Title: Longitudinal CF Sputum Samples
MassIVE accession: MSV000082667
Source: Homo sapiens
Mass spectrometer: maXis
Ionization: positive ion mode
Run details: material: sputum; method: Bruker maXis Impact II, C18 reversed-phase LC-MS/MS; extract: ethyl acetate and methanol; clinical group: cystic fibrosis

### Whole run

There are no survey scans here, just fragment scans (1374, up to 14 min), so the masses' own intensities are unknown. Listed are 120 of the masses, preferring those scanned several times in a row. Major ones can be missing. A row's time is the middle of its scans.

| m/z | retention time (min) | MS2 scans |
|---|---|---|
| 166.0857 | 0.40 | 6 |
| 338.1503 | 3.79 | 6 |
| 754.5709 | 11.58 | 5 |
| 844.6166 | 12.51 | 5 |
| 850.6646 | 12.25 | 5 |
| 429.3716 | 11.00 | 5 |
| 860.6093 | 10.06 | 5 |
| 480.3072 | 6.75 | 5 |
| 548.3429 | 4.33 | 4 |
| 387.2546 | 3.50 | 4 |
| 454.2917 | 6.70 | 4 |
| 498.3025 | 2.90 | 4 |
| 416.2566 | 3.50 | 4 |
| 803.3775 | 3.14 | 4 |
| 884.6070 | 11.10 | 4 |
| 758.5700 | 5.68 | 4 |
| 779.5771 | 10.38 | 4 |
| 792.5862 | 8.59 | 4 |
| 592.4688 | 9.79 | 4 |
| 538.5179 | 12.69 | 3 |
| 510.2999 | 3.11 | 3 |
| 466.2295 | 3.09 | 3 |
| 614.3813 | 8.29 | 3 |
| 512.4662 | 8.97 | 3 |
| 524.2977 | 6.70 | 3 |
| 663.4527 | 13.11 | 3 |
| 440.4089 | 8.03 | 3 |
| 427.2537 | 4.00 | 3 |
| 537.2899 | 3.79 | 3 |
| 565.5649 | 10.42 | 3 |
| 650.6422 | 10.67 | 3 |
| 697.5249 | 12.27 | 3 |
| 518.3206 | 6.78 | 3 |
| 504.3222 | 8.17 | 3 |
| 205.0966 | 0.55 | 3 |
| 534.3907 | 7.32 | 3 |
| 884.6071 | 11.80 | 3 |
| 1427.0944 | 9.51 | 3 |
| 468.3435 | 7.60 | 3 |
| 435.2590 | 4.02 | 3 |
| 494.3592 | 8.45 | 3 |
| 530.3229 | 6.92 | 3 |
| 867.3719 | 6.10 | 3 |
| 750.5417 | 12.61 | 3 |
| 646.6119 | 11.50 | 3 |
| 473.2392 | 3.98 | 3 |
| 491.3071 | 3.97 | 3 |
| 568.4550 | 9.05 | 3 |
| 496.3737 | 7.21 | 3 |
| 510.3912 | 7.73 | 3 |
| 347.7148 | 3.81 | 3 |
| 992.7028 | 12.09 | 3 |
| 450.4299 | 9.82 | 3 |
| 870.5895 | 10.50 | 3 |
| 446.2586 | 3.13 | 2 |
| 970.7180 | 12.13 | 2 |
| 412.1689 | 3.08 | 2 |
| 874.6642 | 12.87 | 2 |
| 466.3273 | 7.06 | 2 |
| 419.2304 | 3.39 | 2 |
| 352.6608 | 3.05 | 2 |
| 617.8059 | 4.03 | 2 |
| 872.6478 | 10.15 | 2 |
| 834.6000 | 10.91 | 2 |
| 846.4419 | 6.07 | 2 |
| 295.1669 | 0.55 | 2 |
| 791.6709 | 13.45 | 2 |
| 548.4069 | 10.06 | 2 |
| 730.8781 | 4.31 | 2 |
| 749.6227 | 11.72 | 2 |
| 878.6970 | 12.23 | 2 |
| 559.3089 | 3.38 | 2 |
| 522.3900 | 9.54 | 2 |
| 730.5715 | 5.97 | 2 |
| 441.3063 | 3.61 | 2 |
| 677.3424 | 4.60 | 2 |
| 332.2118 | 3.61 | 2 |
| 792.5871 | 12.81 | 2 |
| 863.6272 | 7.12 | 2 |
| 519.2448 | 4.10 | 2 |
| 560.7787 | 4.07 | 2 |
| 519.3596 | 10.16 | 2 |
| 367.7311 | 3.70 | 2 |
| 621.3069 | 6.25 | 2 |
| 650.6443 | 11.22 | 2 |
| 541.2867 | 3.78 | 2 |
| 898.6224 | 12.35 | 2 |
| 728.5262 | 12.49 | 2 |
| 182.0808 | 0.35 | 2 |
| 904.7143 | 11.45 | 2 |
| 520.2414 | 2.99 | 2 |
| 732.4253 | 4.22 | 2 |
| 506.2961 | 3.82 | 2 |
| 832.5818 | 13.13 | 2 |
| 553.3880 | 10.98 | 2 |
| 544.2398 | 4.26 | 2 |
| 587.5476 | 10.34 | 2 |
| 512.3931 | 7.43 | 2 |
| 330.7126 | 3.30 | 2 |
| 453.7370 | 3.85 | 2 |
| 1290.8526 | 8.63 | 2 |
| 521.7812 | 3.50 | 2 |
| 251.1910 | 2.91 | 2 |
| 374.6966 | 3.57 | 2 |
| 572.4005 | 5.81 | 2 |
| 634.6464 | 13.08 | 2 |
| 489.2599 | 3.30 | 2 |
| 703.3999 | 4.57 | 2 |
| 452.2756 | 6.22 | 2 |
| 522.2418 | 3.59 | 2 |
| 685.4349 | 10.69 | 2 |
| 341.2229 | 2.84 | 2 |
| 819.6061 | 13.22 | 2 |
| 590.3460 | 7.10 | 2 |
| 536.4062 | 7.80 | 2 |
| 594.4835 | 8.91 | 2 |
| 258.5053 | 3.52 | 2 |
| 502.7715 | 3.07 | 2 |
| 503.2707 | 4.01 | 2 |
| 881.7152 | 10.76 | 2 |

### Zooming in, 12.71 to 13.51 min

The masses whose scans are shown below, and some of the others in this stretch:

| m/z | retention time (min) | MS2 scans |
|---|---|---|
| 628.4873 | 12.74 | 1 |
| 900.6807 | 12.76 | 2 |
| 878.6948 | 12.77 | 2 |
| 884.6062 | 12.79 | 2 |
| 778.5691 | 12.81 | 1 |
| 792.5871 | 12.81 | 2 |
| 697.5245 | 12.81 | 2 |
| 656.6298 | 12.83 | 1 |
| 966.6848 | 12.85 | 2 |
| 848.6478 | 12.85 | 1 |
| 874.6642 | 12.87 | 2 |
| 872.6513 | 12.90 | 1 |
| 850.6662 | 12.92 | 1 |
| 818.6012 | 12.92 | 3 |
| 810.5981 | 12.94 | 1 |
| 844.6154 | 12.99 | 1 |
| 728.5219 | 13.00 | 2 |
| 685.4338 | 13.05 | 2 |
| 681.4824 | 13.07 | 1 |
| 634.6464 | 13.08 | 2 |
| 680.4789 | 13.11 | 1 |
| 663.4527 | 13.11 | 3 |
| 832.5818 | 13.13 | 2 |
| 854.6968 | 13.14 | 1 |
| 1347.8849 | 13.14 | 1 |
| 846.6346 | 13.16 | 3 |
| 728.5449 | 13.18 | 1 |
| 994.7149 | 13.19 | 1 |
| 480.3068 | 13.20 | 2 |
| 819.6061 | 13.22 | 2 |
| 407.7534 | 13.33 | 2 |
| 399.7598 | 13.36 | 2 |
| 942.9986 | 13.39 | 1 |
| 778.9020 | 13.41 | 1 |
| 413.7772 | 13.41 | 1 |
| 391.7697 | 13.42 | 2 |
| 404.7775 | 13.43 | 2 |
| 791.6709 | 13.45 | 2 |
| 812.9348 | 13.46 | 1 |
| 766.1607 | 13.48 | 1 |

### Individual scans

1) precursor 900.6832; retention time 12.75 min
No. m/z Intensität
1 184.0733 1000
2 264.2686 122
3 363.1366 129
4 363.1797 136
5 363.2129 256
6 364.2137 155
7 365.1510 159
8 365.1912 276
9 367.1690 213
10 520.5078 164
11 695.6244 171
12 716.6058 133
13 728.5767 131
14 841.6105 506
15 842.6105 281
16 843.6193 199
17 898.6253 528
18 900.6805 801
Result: Ion formula probably C52H96NNaO7P+. Another ion of the same compound would help confirm this.
Peaks: 264.2686 C18H34N+; 520.5078 C34H66NO2+; 842.6105 C49H88NaO7P+•; 843.6193 C49H89NaO7P+ (C3H7N lost); 900.6805 C52H96NNaO7P+ precursor

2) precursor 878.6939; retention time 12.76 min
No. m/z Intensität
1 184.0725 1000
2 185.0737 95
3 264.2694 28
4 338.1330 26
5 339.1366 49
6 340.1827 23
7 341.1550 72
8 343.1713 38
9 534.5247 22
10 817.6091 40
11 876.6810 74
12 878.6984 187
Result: [M+H]+ of PC O-44:5, C52H96NO7P (rule-based lipid annotation).

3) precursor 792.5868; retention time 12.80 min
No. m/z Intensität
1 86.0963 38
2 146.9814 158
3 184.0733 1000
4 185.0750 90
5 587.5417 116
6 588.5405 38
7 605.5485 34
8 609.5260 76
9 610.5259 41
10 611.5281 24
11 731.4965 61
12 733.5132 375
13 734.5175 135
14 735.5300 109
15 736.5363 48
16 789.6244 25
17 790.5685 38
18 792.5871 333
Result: Ion formula probably C46H83NO7P+. Class: Glycerophospholipids. A better scan would help confirm this.
Peaks: 587.5417 C42H69N+•; 733.5132 C43H74O7P+ (C3H9N lost); 735.5300 C43H76O7P+ (C3H7N lost); 792.5871 C46H83NO7P+ precursor

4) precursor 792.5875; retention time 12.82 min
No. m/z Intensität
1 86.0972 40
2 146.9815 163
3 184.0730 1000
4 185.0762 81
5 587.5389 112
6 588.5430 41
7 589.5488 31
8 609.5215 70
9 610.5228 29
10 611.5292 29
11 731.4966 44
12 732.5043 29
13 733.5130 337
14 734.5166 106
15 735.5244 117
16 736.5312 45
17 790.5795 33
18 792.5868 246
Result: Composition C46H83NO7P+; not identified further. Class: Glycerophospholipids. A better scan would help confirm this.
Peaks: 587.5389 C39H71O3+; 733.5130 C43H74O7P+ (C3H9N lost)

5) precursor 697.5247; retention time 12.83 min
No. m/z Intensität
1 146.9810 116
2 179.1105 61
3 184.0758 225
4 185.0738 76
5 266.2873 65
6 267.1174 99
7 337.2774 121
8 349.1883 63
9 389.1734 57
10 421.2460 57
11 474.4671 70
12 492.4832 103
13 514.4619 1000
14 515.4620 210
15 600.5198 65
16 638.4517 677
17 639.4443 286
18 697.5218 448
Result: Likely the lipid SM 32:1;O2 (C37H75N2O6P, [M+Na]+).
Peaks: 146.9810 C2H5NaO4P+; 421.2460 C19H38N2O6P+; 474.4671 C32H60NO+; 638.4517 C34H66NNaO6P+ (C3H9N lost); 639.4443 C33H65N2NaO6P+ (C4H10 lost); 697.5218 C37H75N2NaO6P+ precursor

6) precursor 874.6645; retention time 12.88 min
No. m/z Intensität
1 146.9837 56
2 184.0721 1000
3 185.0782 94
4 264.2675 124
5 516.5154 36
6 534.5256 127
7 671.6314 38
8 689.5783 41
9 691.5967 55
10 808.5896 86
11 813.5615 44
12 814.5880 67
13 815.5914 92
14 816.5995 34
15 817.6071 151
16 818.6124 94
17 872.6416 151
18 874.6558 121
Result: Ion C52H93NO7P+, likely [M+H]+ of C52H92NO7P; structure open. Class: Glycerophospholipids.
Peaks: 146.9837 C4H4O4P+; 264.2675 C18H34N+; 691.5967 C40H84O6P+; 815.5914 C49H84O7P+ (C3H9N lost); 817.6071 C49H86O7P+ (C3H7N lost); 874.6558 C52H93NO7P+ precursor

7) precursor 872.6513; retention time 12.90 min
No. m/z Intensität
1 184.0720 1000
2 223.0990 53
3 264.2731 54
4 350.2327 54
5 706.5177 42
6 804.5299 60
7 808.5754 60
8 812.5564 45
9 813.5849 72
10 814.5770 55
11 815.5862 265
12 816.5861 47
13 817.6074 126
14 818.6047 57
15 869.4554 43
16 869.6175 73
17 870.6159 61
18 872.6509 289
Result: Level 3: PC O-44:8 | C52H90NO7P | [M+H]+.
Peaks: 350.2327 C20H32NO4+; 706.5177 C41H73NO6P+; 816.5861 C48H83NO7P+ (C4H8 lost); 817.6074 C49H86O7P+ (C3H5N lost); 818.6047 C48H85NO7P+ (C4H6 lost); 872.6509 C52H91NO7P+ precursor

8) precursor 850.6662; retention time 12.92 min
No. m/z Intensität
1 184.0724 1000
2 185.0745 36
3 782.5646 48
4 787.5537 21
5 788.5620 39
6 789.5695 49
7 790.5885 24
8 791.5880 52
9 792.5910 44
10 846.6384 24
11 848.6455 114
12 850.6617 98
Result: Likely the lipid PC O-42:5 (C50H92NO7P, [M+H]+). A better scan would help confirm this.
Peaks: 792.5910 C46H83NO7P+ (C4H10 lost); 850.6617 C50H93NO7P+ precursor

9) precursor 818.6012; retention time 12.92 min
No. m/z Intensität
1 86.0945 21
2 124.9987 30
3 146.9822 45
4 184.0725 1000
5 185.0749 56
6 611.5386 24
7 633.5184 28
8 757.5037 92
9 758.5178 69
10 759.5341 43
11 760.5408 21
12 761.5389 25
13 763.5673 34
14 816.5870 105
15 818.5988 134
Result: Ion C48H85NO7P+, likely [M+H]+ of C48H84NO7P; structure open. Class: Glycerophospholipids.

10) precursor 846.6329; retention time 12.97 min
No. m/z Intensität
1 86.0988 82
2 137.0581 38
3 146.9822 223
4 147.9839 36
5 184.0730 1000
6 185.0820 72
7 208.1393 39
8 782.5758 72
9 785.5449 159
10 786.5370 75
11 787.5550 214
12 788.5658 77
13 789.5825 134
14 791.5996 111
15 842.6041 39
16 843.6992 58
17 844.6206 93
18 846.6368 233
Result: Ion formula probably C50H89NO7P+. A better scan would help confirm this.

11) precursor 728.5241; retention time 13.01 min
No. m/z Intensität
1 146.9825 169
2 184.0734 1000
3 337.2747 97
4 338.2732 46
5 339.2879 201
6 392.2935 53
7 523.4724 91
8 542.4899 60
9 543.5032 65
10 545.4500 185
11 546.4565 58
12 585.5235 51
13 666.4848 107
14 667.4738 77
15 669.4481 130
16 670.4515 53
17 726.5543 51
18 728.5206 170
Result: Ion C40H75NO8P+, likely [M+H]+ of C40H74NO8P; structure open. Class: Glycerophospholipids.
Peaks: 339.2879 C21H39O3+; 392.2935 C27H38NO+; 523.4724 C33H63O4+; 542.4899 C36H64NO2+; 585.5235 C39H69O3+; 666.4848 C38H69NO6P+ (C2H6O2 lost); 669.4481 C37H66O8P+ (C3H9N lost); 728.5206 C40H75NO8P+ precursor

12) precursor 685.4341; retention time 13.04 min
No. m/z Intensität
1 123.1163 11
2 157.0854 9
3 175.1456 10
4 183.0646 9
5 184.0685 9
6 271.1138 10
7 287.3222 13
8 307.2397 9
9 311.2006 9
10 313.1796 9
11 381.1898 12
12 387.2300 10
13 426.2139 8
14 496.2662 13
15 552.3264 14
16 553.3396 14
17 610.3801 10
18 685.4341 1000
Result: Ion formula probably C42H63NaO4P+. A better scan would help confirm this.

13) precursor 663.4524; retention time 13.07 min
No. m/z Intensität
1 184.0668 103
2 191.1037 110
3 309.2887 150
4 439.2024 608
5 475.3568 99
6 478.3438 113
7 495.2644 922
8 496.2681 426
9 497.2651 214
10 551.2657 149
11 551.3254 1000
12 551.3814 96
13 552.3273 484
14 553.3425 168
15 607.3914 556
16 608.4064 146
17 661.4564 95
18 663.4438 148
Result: Tentatively Tris(2,4-di-tert-butylphenyl)phosphate, CC(C)(C)c1ccc(OP(=O)(Oc2ccc(C(C)(C)C)cc2C(C)(C)C)Oc2ccc(C(C)(C)C)cc2C(C)(C)C)c(C(C)(C)C)c1 or a related isomer (C42H63O4P, [M+H]+). Class: Organic phosphoric acids and derivatives.
Candidates for C42H63O4P [M+H]+, with the chance of each: Tris(2,4-di-tert-butylphenyl)phosphate, CC(C)(C)c1ccc(OP(=O)(Oc2ccc(C(C)(C)C)cc2C(C)(C)C)Oc2ccc(C(C)(C)C)cc2C(C)(C)C)c(C(C)(C)C)c1: 32%; tris(2,5-ditert-butylphenyl) phosphate, CC(C)(C)c1ccc(C(C)(C)C)c(OP(=O)(Oc2cc(C(C)(C)C)ccc2C(C)(C)C)Oc2cc(C(C)(C)C)ccc2C(C)(C)C)c1: 3%; other: 65%
Peaks: 439.2024 C26H32O4P+; 495.2644 C30H40O4P+; 551.3254 C34H48O4P+; 553.3425 C34H50O4P+; 607.3914 C38H56O4P+ (C4H8 lost)

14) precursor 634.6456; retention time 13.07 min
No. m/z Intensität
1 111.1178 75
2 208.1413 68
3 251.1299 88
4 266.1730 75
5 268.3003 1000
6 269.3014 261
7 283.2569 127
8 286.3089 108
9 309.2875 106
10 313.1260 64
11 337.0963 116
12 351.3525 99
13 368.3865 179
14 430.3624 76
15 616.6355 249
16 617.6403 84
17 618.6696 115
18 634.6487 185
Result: Composition C42H84NO2+; not identified further. A better scan would help confirm this.

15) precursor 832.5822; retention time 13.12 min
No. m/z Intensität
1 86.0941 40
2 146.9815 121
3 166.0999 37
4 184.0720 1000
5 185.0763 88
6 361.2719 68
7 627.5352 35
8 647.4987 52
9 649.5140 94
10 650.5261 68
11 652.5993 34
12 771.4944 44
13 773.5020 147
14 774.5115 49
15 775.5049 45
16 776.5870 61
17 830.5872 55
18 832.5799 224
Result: Ion formula probably C46H84NNaO8P+. Class: Glycerophospholipids.
Peaks: 146.9815 C2H5NaO4P+; 361.2719 C23H37O3+; 832.5799 C46H84NNaO8P+ precursor

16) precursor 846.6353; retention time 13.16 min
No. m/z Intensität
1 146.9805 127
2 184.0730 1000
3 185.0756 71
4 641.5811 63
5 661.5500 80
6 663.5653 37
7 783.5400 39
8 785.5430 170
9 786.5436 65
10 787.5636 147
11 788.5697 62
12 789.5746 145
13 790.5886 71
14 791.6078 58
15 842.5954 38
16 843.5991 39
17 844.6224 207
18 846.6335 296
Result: A weak lead: PC O-42:7, C50H88NO7P, [M+H]+. A better scan would help confirm this.
Peaks: 661.5500 C38H78O6P+; 787.5636 C47H80O7P+ (C3H9N lost); 789.5746 C47H82O7P+ (C3H7N lost); 846.6335 C50H89NO7P+ precursor

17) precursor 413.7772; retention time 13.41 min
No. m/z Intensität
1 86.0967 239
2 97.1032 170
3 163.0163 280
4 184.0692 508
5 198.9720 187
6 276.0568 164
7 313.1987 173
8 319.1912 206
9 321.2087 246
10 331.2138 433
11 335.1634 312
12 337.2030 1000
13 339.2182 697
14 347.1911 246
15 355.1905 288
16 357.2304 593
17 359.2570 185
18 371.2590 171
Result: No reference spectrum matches. No confident formula. By mass alone: 86.0967 C5H12N+. Possible markers: 86.0967 (leucine or isoleucine immonium).

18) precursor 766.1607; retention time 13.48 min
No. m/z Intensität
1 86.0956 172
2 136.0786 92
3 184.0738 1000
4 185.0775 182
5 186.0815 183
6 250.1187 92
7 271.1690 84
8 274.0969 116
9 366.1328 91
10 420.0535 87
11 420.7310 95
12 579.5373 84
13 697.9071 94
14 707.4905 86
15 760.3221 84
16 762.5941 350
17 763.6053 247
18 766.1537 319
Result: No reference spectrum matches. No confident formula. By mass alone: 86.0956 C5H12N+.

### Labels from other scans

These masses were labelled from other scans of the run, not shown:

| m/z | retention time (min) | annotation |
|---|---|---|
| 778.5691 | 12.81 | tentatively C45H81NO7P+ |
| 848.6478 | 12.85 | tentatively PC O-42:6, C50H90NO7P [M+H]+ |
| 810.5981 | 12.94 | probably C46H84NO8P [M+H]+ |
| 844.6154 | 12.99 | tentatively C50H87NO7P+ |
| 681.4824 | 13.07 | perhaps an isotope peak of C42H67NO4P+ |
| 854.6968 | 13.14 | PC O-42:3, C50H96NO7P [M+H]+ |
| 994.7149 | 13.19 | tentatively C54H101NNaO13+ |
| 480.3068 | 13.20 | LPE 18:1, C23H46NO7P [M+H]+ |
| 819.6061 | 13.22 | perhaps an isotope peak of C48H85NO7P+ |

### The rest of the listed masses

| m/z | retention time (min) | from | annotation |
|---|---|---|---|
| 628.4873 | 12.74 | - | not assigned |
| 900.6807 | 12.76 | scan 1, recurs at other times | tentatively C52H96NNaO7P+ (perhaps background, or a peak's tail) |
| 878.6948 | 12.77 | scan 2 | PC O-44:5, C52H96NO7P [M+H]+ |
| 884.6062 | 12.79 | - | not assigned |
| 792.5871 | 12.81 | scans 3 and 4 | tentatively C46H83NO7P+ |
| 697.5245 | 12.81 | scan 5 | likely SM 32:1;O2, C37H75N2O6P [M+Na]+ |
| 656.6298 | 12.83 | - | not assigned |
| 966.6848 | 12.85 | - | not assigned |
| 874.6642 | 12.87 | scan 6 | probably C52H92NO7P [M+H]+ |
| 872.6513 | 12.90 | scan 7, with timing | PC O-44:8, C52H90NO7P [M+H]+, though it may just be [M+Na]+ of the molecule that gives 850.6662 (likely PC O-42:5) |
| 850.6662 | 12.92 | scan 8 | likely PC O-42:5, C50H92NO7P [M+H]+ |
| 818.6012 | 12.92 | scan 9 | probably C48H84NO7P [M+H]+ |
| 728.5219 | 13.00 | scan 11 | probably C40H74NO8P [M+H]+ |
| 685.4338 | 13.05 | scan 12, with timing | probably [M+Na]+ of the molecule that gives 663.4527 (tentatively Tris(2,4-di-tert-butylphenyl)phosphate or an isomer), usually a lab contaminant |
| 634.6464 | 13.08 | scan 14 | probably C42H84NO2+ |
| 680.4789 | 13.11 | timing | probably [M+NH4]+ of the molecule that gives 663.4527 (tentatively Tris(2,4-di-tert-butylphenyl)phosphate or an isomer), usually a lab contaminant |
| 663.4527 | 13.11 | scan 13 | tentatively Tris(2,4-di-tert-butylphenyl)phosphate or an isomer, C42H63O4P [M+H]+, usually a lab contaminant |
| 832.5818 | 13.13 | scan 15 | tentatively C46H84NNaO8P+ |
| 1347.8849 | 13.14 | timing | probably [2M+Na]+ of the molecule that gives 663.4527 (tentatively Tris(2,4-di-tert-butylphenyl)phosphate or an isomer), usually a lab contaminant |
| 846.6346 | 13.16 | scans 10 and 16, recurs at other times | tentatively PC O-42:7, C50H88NO7P [M+H]+ (perhaps background, or a peak's tail) |
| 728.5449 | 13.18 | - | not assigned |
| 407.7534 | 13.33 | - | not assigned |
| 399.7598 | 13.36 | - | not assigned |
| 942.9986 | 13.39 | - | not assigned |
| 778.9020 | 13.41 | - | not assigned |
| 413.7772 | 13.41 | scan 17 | not assigned |
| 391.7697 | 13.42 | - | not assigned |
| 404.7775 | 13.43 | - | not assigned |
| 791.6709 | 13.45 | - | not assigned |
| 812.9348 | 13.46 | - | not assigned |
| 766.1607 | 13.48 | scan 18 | not assigned |

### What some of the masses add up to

- At 13.11 min, 4 masses probably come from one molecule, tentatively Tris(2,4-di-tert-butylphenyl)phosphate or an isomer (C42H63O4P), usually a lab contaminant: 663.4527 [M+H]+, 685.4338 [M+Na]+, 680.4789 [M+NH4]+ and 1347.8849 [2M+Na]+.